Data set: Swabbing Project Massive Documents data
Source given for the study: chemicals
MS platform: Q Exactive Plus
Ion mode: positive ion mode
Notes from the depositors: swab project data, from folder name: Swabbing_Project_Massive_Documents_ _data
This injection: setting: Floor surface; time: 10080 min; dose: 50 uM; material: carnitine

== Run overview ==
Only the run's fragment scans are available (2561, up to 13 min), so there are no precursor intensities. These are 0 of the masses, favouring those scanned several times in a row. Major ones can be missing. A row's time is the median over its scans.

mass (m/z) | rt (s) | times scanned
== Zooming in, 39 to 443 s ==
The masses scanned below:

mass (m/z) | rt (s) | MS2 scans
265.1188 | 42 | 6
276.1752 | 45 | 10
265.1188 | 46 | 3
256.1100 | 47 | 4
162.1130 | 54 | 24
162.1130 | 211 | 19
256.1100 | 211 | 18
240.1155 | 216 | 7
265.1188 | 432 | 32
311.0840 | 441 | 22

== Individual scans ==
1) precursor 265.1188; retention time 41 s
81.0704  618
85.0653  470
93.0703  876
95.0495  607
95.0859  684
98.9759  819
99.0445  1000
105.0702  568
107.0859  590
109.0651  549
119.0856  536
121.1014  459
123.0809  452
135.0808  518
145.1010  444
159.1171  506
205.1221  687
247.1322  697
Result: Ion formula C13H17N2O4+; adduct and structure open. This scan alone may not settle the call.
Fragment ions: m/z 81.0704 C6H9+ | m/z 85.0653 C5H9O+ | m/z 93.0703 C7H9+ | m/z 95.0495 C6H7O+ | m/z 95.0859 C7H11+ | m/z 99.0445 C5H7O2+ | m/z 105.0702 C8H9+ | m/z 107.0859 C8H11+ | m/z 109.0651 C7H9O+ | m/z 119.0856 C9H11+ | m/z 121.1014 C9H13+ | m/z 123.0809 C8H11O+ | m/z 135.0808 C9H11O+ | m/z 145.1010 C11H13+ | m/z 159.1171 C12H15+

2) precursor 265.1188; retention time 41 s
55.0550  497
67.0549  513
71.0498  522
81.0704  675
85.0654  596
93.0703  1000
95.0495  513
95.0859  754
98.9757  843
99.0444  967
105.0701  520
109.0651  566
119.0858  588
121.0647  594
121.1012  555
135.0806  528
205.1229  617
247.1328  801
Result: Ion formula C13H17N2O4+; adduct and structure open. This scan alone may not settle the call.
Fragment ions: m/z 55.0550 C4H7+ | m/z 67.0549 C5H7+ | m/z 71.0498 C4H7O+ | m/z 81.0704 C6H9+ | m/z 85.0654 C5H9O+ | m/z 93.0703 C7H9+ | m/z 95.0495 C6H7O+ | m/z 95.0859 C7H11+ | m/z 99.0444 C5H7O2+ | m/z 105.0701 C8H9+ | m/z 109.0651 C7H9O+ | m/z 119.0858 C9H11+ | m/z 121.0647 C8H9O+ | m/z 121.1012 C9H13+ | m/z 135.0806 C9H11O+

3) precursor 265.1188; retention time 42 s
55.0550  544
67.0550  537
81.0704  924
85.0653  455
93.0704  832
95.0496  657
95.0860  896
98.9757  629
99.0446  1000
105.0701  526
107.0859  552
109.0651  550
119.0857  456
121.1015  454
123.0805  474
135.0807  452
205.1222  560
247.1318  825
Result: Ion formula C13H17N2O4+; adduct and structure open. This scan alone may not settle the call.
Fragment ions: m/z 55.0550 C4H7+ | m/z 67.0550 C5H7+ | m/z 81.0704 C6H9+ | m/z 85.0653 C5H9O+ | m/z 93.0704 C7H9+ | m/z 95.0496 C6H7O+ | m/z 95.0860 C7H11+ | m/z 99.0446 C5H7O2+ | m/z 105.0701 C8H9+ | m/z 107.0859 C8H11+ | m/z 109.0651 C7H9O+ | m/z 119.0857 C9H11+ | m/z 121.1015 C9H13+ | m/z 123.0805 C8H11O+ | m/z 135.0807 C9H11O+

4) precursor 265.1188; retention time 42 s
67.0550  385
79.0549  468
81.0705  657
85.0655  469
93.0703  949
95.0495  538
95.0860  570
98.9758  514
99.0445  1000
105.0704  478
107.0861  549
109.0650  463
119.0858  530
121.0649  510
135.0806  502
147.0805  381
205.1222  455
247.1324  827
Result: Ion formula C13H17N2O4+; adduct and structure open. This scan alone may not settle the call.
Fragment ions: m/z 67.0550 C5H7+ | m/z 79.0549 C6H7+ | m/z 81.0705 C6H9+ | m/z 85.0655 C5H9O+ | m/z 93.0703 C7H9+ | m/z 95.0495 C6H7O+ | m/z 95.0860 C7H11+ | m/z 99.0445 C5H7O2+ | m/z 105.0704 C8H9+ | m/z 107.0861 C8H11+ | m/z 109.0650 C7H9O+ | m/z 119.0858 C9H11+ | m/z 121.0649 C8H9O+ | m/z 135.0806 C9H11O+ | m/z 147.0805 C10H11O+

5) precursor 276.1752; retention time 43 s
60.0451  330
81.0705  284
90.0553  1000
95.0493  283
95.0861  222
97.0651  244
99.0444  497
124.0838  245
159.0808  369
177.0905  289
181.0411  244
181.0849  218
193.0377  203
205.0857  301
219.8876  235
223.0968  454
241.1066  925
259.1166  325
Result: Fragments with one fitting formula: 95.0861 C7H11+, 90.0553 C3H8NO2+, 81.0705 C6H9+, 60.0451 C2H6NO+. No confident formula. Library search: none.

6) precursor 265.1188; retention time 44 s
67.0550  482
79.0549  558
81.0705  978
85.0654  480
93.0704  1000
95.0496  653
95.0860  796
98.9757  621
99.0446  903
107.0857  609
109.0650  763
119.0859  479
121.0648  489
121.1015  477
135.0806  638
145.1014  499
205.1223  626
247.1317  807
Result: Ion formula C13H17N2O4+; adduct and structure open. This scan alone may not settle the call.
Fragment ions: m/z 67.0550 C5H7+ | m/z 79.0549 C6H7+ | m/z 81.0705 C6H9+ | m/z 85.0654 C5H9O+ | m/z 93.0704 C7H9+ | m/z 95.0496 C6H7O+ | m/z 95.0860 C7H11+ | m/z 99.0446 C5H7O2+ | m/z 107.0857 C8H11+ | m/z 109.0650 C7H9O+ | m/z 119.0859 C9H11+ | m/z 121.0648 C8H9O+ | m/z 121.1015 C9H13+ | m/z 135.0806 C9H11O+ | m/z 145.1014 C11H13+

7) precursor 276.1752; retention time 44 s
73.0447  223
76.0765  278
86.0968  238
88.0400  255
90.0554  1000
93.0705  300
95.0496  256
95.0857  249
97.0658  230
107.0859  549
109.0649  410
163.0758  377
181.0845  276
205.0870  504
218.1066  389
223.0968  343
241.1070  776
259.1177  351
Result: Fragments with one fitting formula: 97.0658 C6H9O+, 95.0857 C7H11+, 93.0705 C7H9+, 90.0554 C3H8NO2+, 88.0400 C3H6NO2+, 86.0968 C5H12N+, 76.0765 C3H10NO+. Often a marker: 86.0968 (leucine or isoleucine immonium); isomers are possible. No confident formula. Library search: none.

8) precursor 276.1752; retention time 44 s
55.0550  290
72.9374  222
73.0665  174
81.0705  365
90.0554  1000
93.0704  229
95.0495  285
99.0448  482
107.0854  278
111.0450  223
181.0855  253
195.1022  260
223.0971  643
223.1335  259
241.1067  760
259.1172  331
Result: Fragments with one fitting formula: 99.0448 C5H7O2+, 93.0704 C7H9+, 90.0554 C3H8NO2+, 81.0705 C6H9+, 55.0550 C4H7+. No confident formula. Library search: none.

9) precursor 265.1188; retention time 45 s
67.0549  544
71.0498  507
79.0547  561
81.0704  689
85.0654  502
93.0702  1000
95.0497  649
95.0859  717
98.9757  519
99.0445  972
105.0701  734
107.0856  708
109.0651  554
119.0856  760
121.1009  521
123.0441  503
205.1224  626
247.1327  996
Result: Ion formula C13H17N2O4+; adduct and structure open. This scan alone may not settle the call.
Fragment ions: m/z 67.0549 C5H7+ | m/z 71.0498 C4H7O+ | m/z 79.0547 C6H7+ | m/z 81.0704 C6H9+ | m/z 85.0654 C5H9O+ | m/z 93.0702 C7H9+ | m/z 95.0497 C6H7O+ | m/z 95.0859 C7H11+ | m/z 99.0445 C5H7O2+ | m/z 105.0701 C8H9+ | m/z 107.0856 C8H11+ | m/z 109.0651 C7H9O+ | m/z 119.0856 C9H11+ | m/z 121.1009 C9H13+ | m/z 123.0441 C7H7O2+

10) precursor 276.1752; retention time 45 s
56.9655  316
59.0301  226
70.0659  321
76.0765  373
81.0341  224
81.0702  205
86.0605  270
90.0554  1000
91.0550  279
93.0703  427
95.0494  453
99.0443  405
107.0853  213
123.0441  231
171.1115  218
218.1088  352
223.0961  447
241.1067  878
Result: Fragments with one fitting formula: 93.0703 C7H9+, 91.0550 C7H7+, 90.0554 C3H8NO2+, 86.0605 C4H8NO+, 81.0702 C6H9+, 76.0765 C3H10NO+, 70.0659 C4H8N+. Often a marker: 91.0550 (benzyl or tropylium), 70.0659 (proline immonium); isomers are possible. No confident formula. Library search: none.

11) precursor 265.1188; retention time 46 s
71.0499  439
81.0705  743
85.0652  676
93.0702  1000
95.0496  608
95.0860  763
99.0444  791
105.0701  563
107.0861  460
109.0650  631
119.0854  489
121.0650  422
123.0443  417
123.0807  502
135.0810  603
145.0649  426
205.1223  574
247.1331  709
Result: Ion formula C13H17N2O4+; adduct and structure open. This scan alone may not settle the call.
Fragment ions: m/z 71.0499 C4H7O+ | m/z 81.0705 C6H9+ | m/z 85.0652 C5H9O+ | m/z 93.0702 C7H9+ | m/z 95.0496 C6H7O+ | m/z 95.0860 C7H11+ | m/z 99.0444 C5H7O2+ | m/z 105.0701 C8H9+ | m/z 107.0861 C8H11+ | m/z 109.0650 C7H9O+ | m/z 119.0854 C9H11+ | m/z 121.0650 C8H9O+ | m/z 123.0443 C7H7O2+ | m/z 123.0807 C8H11O+ | m/z 135.0810 C9H11O+ | m/z 145.0649 C10H9O+

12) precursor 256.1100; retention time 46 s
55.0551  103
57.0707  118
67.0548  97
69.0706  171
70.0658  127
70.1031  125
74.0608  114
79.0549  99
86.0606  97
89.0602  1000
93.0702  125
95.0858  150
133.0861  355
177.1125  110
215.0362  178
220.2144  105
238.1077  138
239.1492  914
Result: Probably not a sample metabolite as such: iron adduct ion, FeC10H25O2Na+. This scan alone may not settle the call.

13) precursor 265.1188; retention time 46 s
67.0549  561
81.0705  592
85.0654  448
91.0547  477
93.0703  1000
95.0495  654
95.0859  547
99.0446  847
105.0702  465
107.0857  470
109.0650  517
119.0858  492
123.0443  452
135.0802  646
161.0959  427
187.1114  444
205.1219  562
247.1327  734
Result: Ion formula C13H17N2O4+; adduct and structure open. This scan alone may not settle the call.
Fragment ions: m/z 67.0549 C5H7+ | m/z 81.0705 C6H9+ | m/z 85.0654 C5H9O+ | m/z 91.0547 C7H7+ | m/z 93.0703 C7H9+ | m/z 95.0495 C6H7O+ | m/z 95.0859 C7H11+ | m/z 99.0446 C5H7O2+ | m/z 105.0702 C8H9+ | m/z 107.0857 C8H11+ | m/z 109.0650 C7H9O+ | m/z 119.0858 C9H11+ | m/z 123.0443 C7H7O2+ | m/z 135.0802 C9H11O+ | m/z 161.0959 C11H13O+

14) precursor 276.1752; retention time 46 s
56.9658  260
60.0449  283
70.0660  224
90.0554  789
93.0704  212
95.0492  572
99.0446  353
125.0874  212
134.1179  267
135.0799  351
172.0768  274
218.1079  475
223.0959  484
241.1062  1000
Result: Fragments with one fitting formula: 134.1179 C6H16NO2+, 99.0446 C5H7O2+, 93.0704 C7H9+, 90.0554 C3H8NO2+, 70.0660 C4H8N+, 60.0449 C2H6NO+. Often a marker: 70.0660 (proline immonium); isomers are possible. No confident formula. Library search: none.

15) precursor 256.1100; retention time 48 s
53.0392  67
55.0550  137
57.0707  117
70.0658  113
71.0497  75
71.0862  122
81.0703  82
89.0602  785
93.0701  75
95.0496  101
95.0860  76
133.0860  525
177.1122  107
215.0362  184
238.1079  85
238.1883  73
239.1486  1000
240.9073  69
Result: Probably not a sample metabolite as such: iron adduct ion, FeC10H25O2Na+. This scan alone may not settle the call.

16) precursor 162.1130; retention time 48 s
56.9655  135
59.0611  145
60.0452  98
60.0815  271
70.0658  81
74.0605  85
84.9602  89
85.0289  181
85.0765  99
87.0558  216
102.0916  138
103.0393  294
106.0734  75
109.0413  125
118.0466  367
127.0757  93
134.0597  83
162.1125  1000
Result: Tentative composition C7H16NO3+.

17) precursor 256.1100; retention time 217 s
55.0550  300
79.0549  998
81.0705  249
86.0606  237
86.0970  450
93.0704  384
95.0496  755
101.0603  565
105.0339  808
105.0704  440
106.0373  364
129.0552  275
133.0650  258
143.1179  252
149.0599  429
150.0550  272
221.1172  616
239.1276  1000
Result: Tentative composition C14H14N3O2+. The call may need more than this one scan.
Fragment ions: m/z 55.0550 C4H7+ | m/z 79.0549 C6H7+ | m/z 81.0705 C6H9+ | m/z 86.0606 C4H8NO+ | m/z 93.0704 C7H9+ | m/z 95.0496 C6H7O+ | m/z 101.0603 C5H9O2+ | m/z 105.0339 C7H5O+ | m/z 105.0704 C8H9+ | m/z 133.0650 C9H9O+ | m/z 149.0599 C9H9O2+ | m/z 150.0550 C8H8NO2+
Ranked candidates for C14H13N3O2 [M+H]+: 3-(1H-indol-3-ylmethylidene)-6-methylpiperazine-2,5-dione, CC1NC(=O)C(=Cc2c[nH]c3ccccc23)NC1=O: 0.28 | other: 0.72

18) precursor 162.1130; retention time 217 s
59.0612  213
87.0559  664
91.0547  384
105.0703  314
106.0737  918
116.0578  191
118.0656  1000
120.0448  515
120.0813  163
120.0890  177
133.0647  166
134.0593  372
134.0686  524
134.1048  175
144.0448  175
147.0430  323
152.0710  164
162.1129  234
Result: Ion formula C7H16NO3+; adduct and structure open.

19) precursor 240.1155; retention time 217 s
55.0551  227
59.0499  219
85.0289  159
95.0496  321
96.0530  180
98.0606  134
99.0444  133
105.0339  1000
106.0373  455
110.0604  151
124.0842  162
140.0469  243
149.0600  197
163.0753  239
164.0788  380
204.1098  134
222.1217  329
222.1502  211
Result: Fragments with one fitting formula: 59.0499 C3H7O+, 55.0551 C4H7+. No confident formula. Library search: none.

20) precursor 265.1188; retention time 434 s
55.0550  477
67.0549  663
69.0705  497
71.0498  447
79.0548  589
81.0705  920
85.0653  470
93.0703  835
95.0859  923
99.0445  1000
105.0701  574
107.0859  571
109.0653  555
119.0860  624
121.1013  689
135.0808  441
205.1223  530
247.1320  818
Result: Ion formula C13H17N2O4+; adduct and structure open. This scan alone may not settle the call.
Fragment ions: m/z 55.0550 C4H7+ | m/z 67.0549 C5H7+ | m/z 69.0705 C5H9+ | m/z 71.0498 C4H7O+ | m/z 79.0548 C6H7+ | m/z 81.0705 C6H9+ | m/z 85.0653 C5H9O+ | m/z 93.0703 C7H9+ | m/z 95.0859 C7H11+ | m/z 99.0445 C5H7O2+ | m/z 105.0701 C8H9+ | m/z 107.0859 C8H11+ | m/z 109.0653 C7H9O+ | m/z 119.0860 C9H11+ | m/z 121.1013 C9H13+ | m/z 135.0808 C9H11O+

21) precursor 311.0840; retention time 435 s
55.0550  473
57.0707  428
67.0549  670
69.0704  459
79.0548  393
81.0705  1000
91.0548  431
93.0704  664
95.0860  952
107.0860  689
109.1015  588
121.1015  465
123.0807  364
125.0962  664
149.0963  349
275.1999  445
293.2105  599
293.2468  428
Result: Fragments with one fitting formula: 109.1015 C8H13+, 107.0860 C8H11+, 95.0860 C7H11+, 93.0704 C7H9+, 91.0548 C7H7+, 81.0705 C6H9+, 79.0548 C6H7+, 69.0704 C5H9+, 67.0549 C5H7+, 57.0707 C4H9+, 55.0550 C4H7+. Often a marker: 91.0548 (benzyl or tropylium); isomers are possible. Formula candidates: C19H16ClO2+, score 0.42; C18H16O3P+, score 0.38. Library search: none.

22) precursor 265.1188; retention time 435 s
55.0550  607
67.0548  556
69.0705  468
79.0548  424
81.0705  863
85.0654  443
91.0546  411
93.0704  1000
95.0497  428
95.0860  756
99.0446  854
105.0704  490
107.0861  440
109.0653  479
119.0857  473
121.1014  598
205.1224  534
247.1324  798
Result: Ion formula C13H17N2O4+; adduct and structure open. This scan alone may not settle the call.
Fragment ions: m/z 55.0550 C4H7+ | m/z 67.0548 C5H7+ | m/z 69.0705 C5H9+ | m/z 79.0548 C6H7+ | m/z 81.0705 C6H9+ | m/z 85.0654 C5H9O+ | m/z 91.0546 C7H7+ | m/z 93.0704 C7H9+ | m/z 95.0497 C6H7O+ | m/z 95.0860 C7H11+ | m/z 99.0446 C5H7O2+ | m/z 105.0704 C8H9+ | m/z 107.0861 C8H11+ | m/z 109.0653 C7H9O+ | m/z 119.0857 C9H11+ | m/z 121.1014 C9H13+

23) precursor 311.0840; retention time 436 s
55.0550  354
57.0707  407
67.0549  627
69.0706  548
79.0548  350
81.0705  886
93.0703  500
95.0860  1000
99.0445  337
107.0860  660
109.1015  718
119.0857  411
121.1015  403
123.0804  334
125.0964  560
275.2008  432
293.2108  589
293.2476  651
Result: Fragments with one fitting formula: 119.0857 C9H11+, 109.1015 C8H13+, 107.0860 C8H11+, 95.0860 C7H11+, 93.0703 C7H9+, 81.0705 C6H9+, 79.0548 C6H7+, 69.0706 C5H9+, 67.0549 C5H7+, 57.0707 C4H9+, 55.0550 C4H7+. Formula candidates: C19H16ClO2+, score 0.40; C18H16O3P+, score 0.36. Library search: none.

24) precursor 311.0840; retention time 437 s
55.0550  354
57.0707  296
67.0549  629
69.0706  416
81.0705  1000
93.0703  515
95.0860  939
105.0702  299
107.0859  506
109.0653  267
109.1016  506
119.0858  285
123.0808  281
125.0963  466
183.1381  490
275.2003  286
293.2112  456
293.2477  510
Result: Fragments with one fitting formula: 119.0858 C9H11+, 109.1016 C8H13+, 107.0859 C8H11+, 105.0702 C8H9+, 95.0860 C7H11+, 93.0703 C7H9+, 81.0705 C6H9+, 69.0706 C5H9+, 67.0549 C5H7+, 57.0707 C4H9+, 55.0550 C4H7+. Formula candidates: C19H16ClO2+, score 0.42; C18H16O3P+, score 0.40. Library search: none.

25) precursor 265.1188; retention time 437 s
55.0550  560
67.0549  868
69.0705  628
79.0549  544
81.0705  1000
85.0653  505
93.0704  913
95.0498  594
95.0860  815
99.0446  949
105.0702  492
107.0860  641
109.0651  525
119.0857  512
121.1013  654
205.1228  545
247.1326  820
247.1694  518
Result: Ion formula C13H17N2O4+; adduct and structure open. This scan alone may not settle the call.
Fragment ions: m/z 55.0550 C4H7+ | m/z 67.0549 C5H7+ | m/z 69.0705 C5H9+ | m/z 79.0549 C6H7+ | m/z 81.0705 C6H9+ | m/z 85.0653 C5H9O+ | m/z 93.0704 C7H9+ | m/z 95.0498 C6H7O+ | m/z 95.0860 C7H11+ | m/z 99.0446 C5H7O2+ | m/z 105.0702 C8H9+ | m/z 107.0860 C8H11+ | m/z 109.0651 C7H9O+ | m/z 119.0857 C9H11+ | m/z 121.1013 C9H13+

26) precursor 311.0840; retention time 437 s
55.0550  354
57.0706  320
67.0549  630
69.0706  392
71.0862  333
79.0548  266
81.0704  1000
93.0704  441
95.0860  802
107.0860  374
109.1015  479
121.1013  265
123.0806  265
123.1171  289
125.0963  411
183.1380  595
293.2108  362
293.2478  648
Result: Fragments with one fitting formula: 109.1015 C8H13+, 107.0860 C8H11+, 95.0860 C7H11+, 93.0704 C7H9+, 81.0704 C6H9+, 79.0548 C6H7+, 71.0862 C5H11+, 69.0706 C5H9+, 67.0549 C5H7+, 57.0706 C4H9+, 55.0550 C4H7+. No confident formula. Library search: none.

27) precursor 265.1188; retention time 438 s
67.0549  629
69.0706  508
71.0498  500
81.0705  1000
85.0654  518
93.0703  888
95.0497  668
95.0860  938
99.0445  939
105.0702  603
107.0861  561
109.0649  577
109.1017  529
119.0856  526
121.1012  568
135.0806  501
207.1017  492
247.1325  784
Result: C13H17N2O4+; most likely C13H16N2O4 as [M+H]+. No structure assigned. This scan alone may not settle the call.
Fragment ions: m/z 67.0549 C5H7+ | m/z 69.0706 C5H9+ | m/z 71.0498 C4H7O+ | m/z 81.0705 C6H9+ | m/z 85.0654 C5H9O+ | m/z 93.0703 C7H9+ | m/z 95.0497 C6H7O+ | m/z 95.0860 C7H11+ | m/z 99.0445 C5H7O2+ | m/z 105.0702 C8H9+ | m/z 107.0861 C8H11+ | m/z 109.0649 C7H9O+ | m/z 109.1017 C8H13+ | m/z 119.0856 C9H11+ | m/z 121.1012 C9H13+ | m/z 135.0806 C9H11O+ | m/z 207.1017 C12H15O3+ (CH2N2O lost)
Ranked candidates for C13H16N2O4 [M+H]+: Phenylacetylglutamine, NC(=O)CCC(NC(=O)Cc1ccccc1)C(=O)O: 0.23 | other: 0.77

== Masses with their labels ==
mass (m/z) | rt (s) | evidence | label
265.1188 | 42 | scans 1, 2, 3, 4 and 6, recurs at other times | probably C13H17N2O4+ (perhaps background, or a peak's tail)
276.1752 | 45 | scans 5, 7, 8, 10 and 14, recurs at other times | unassigned (perhaps background, or a peak's tail)
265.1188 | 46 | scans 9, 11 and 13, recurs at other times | probably C13H17N2O4+ (perhaps background, or a peak's tail)
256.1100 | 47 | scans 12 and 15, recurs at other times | probably an iron adduct ion (perhaps background, or a peak's tail)
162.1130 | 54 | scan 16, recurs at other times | tentatively C7H16NO3+ (perhaps background, or a peak's tail)
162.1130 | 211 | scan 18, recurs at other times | probably C7H16NO3+ (perhaps background, or a peak's tail)
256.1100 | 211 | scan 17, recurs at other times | tentatively C14H14N3O2+ (perhaps background, or a peak's tail)
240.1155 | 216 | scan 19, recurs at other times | unassigned (perhaps background, or a peak's tail)
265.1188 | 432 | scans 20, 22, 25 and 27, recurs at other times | probably C13H16N2O4 [M+H]+ (perhaps background, or a peak's tail)
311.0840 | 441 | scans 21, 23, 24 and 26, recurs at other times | unassigned (perhaps background, or a peak's tail)